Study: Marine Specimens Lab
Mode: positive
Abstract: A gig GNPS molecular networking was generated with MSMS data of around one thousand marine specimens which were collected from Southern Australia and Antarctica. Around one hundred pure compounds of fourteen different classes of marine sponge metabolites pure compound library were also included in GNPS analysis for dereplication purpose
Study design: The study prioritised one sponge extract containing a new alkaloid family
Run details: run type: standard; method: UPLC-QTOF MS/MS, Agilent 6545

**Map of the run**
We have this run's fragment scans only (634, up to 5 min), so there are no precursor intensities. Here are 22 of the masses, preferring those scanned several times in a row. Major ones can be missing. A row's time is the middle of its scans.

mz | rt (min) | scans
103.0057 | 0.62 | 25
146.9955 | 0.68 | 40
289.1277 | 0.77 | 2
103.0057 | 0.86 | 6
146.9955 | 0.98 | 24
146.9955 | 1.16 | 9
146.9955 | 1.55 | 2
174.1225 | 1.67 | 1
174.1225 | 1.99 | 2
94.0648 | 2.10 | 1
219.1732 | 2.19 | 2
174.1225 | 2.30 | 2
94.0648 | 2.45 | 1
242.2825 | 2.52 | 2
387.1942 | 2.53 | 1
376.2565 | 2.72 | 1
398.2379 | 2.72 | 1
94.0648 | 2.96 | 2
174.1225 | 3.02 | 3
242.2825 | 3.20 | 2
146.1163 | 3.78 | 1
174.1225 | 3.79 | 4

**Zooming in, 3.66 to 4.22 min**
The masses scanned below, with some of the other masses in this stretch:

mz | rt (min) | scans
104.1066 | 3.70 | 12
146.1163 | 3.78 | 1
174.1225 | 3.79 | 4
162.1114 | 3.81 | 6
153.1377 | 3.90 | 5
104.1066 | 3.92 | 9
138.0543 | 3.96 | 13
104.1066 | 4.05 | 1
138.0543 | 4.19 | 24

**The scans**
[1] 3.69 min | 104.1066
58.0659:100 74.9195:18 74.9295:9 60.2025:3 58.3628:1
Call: Composition C5H14NO+; not identified further.
Peak assignments:
58.0659 = C3H8N+ (loss of C2H6O)

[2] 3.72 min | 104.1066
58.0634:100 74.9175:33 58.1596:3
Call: Composition C5H14NO+; not identified further. A better scan would help confirm this. Some main peaks are unassigned, so the spectrum may be mixed.

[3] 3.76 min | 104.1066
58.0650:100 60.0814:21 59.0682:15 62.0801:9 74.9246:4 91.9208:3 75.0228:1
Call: Composition C5H14NO+; not identified further. Likely class: Organonitrogen compounds.
Peak assignments:
60.0814 = C3H10N+ (loss of C2H4O)
58.0650 = C3H8N+ (loss of C2H6O)

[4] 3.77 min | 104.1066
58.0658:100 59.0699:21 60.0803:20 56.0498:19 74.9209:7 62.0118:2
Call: Composition C5H14NO+; not identified further. Likely class: Organonitrogen compounds.
Peak assignments:
60.0803 = C3H10N+ (loss of C2H4O)
58.0658 = C3H8N+ (loss of C2H6O)
56.0498 = C3H6N+

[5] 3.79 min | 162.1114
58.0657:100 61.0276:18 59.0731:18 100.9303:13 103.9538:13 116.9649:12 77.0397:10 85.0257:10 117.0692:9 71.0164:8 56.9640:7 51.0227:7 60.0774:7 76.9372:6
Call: Best ion formula, uncertain: C7H16NO3+.
Peak assignments:
77.0397 = C6H5+
61.0276 = C2H5O2+ (loss of C5H11NO)
58.0657 = C3H8N+ (loss of C4H8O3)
51.0227 = C4H3+

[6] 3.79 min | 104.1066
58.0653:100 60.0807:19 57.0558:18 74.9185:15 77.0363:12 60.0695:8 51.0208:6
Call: Composition C5H14NO+; not identified further.
Peak assignments:
60.0807 = C3H10N+ (loss of C2H4O)
58.0653 = C3H8N+ (loss of C2H6O)

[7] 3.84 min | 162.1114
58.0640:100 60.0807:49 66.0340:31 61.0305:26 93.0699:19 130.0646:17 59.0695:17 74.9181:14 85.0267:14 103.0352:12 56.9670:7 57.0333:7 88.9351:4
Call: Composition C7H16NO3+; not identified further.
Peak assignments:
66.0340 = C4H4N+
60.0807 = C3H10N+ (loss of C4H6O3)
58.0640 = C3H8N+ (loss of C4H8O3)
57.0333 = C3H5O+ (loss of C4H11NO2)

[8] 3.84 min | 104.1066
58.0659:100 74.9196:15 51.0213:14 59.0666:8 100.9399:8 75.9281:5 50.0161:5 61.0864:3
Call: Composition C5H14NO+; not identified further. A better scan would help confirm this.
Peak assignments:
58.0659 = C3H8N+ (loss of C2H6O)

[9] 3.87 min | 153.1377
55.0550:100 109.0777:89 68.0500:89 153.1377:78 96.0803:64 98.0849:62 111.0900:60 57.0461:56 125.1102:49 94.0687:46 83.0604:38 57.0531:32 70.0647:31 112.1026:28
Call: Composition C9H17N2+; not identified further.
Peak assignments:
153.1377 = C9H17N2+ (precursor)
96.0803 = C6H10N+ (loss of C3H7N)
83.0604 = C4H7N2+ (loss of C5H10)
70.0647 = C4H8N+ (loss of C5H9N)
68.0500 = C4H6N+ (loss of C5H11N)
57.0461 = C2H5N2+ (loss of C7H12)
55.0550 = C4H7+ (loss of C5H10N2)

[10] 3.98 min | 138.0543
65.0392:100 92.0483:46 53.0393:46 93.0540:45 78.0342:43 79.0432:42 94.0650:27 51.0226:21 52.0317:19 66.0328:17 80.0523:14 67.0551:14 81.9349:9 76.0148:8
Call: Composition C7H8NO2+; not identified further.
Peak assignments:
94.0650 = C6H8N+ (loss of CO2)
92.0483 = C6H6N+ (loss of CH2O2)
78.0342 = C5H4N+ (loss of C2H4O2)
67.0551 = C5H7+ (loss of C2HNO2)
66.0328 = C4H4N+ (loss of C3H4O2)
65.0392 = C5H5+ (loss of C2H3NO2)
53.0393 = C4H5+ (loss of C3H3NO2)
51.0226 = C4H3+ (loss of C3H5NO2)

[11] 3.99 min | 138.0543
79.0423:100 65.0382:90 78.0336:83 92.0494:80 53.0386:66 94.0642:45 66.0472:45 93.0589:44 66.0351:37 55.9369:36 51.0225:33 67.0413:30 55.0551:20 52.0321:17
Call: Composition C7H8NO2+; not identified further. Likely class: Pyridines and derivatives.
Peak assignments:
94.0642 = C6H8N+ (loss of CO2)
92.0494 = C6H6N+ (loss of CH2O2)
78.0336 = C5H4N+ (loss of C2H4O2)
66.0351 = C4H4N+ (loss of C3H4O2)
65.0382 = C5H5+ (loss of C2H3NO2)
55.0551 = C4H7+ (loss of C3HNO2)
53.0386 = C4H5+ (loss of C3H3NO2)
51.0225 = C4H3+ (loss of C3H5NO2)

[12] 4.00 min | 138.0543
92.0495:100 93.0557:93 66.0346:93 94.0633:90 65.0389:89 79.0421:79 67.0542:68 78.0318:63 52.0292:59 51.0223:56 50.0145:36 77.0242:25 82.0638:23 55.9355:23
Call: Composition C7H8NO2+; not identified further. Likely class: Pyridines and derivatives.
Peak assignments:
92.0495 = C6H6N+ (loss of CH2O2)
82.0638 = C5H8N+ (loss of C2O2)
67.0542 = C5H7+ (loss of C2HNO2)
66.0346 = C4H4N+ (loss of C3H4O2)
65.0389 = C5H5+ (loss of C2H3NO2)
51.0223 = C4H3+ (loss of C3H5NO2)

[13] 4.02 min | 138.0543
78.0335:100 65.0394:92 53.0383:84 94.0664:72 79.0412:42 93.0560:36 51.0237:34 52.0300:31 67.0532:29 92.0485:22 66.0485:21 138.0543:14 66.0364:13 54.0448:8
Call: Composition C7H8NO2+; not identified further.
Peak assignments:
138.0543 = C7H8NO2+ (precursor)
94.0664 = C6H8N+ (loss of CO2)
92.0485 = C6H6N+ (loss of CH2O2)
78.0335 = C5H4N+ (loss of C2H4O2)
67.0532 = C5H7+ (loss of C2HNO2)
65.0394 = C5H5+ (loss of C2H3NO2)
53.0383 = C4H5+ (loss of C3H3NO2)
51.0237 = C4H3+ (loss of C3H5NO2)

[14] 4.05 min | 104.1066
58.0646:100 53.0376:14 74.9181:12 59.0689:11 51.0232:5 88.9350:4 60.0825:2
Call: Composition C5H14NO+; not identified further.
Peak assignments:
58.0646 = C3H8N+ (loss of C2H6O)
53.0376 = C4H5+

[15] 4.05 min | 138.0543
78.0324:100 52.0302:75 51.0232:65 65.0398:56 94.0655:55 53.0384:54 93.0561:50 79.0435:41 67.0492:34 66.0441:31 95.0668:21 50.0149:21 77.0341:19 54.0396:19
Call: Composition C7H8NO2+; not identified further.
Peak assignments:
94.0655 = C6H8N+ (loss of CO2)
78.0324 = C5H4N+ (loss of C2H4O2)
65.0398 = C5H5+ (loss of C2H3NO2)
53.0384 = C4H5+ (loss of C3H3NO2)
51.0232 = C4H3+ (loss of C3H5NO2)

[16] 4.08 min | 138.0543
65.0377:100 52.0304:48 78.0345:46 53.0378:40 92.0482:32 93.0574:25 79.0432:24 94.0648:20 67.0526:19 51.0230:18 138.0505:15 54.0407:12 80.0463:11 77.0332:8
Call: Composition C7H8NO2+; not identified further.
Peak assignments:
94.0648 = C6H8N+ (loss of CO2)
92.0482 = C6H6N+ (loss of CH2O2)
78.0345 = C5H4N+ (loss of C2H4O2)
65.0377 = C5H5+ (loss of C2H3NO2)
53.0378 = C4H5+ (loss of C3H3NO2)
51.0230 = C4H3+ (loss of C3H5NO2)

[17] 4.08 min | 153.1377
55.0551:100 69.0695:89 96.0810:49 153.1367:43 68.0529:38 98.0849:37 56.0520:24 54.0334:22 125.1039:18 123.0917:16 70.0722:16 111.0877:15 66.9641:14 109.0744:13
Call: Composition C9H17N2+; not identified further. Likely class: Azepanes.
Peak assignments:
153.1367 = C9H17N2+ (precursor)
123.0917 = C7H11N2+ (loss of C2H6)
109.0744 = C6H9N2+ (loss of C3H8)
96.0810 = C6H10N+ (loss of C3H7N)
69.0695 = C5H9+ (loss of C4H8N2)
55.0551 = C4H7+ (loss of C5H10N2)
54.0334 = C3H4N+ (loss of C6H13N)

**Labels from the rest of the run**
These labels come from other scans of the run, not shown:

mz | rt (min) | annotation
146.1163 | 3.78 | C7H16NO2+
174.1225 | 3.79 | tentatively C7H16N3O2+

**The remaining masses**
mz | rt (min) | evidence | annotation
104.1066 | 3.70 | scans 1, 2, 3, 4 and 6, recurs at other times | C5H14NO+ (perhaps background, or a peak's tail)
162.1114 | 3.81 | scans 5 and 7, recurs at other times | tentatively C7H16NO3+ (perhaps background, or a peak's tail)
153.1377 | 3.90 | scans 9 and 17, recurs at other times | C9H17N2+ (perhaps background, or a peak's tail)
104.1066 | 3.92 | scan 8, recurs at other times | probably C5H14NO+ (perhaps background, or a peak's tail)
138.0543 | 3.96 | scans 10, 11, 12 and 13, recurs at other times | C7H8NO2+ (perhaps background, or a peak's tail)
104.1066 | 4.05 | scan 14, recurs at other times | C5H14NO+ (perhaps background, or a peak's tail)
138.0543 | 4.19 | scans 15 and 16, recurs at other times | C7H8NO2+ (perhaps background, or a peak's tail)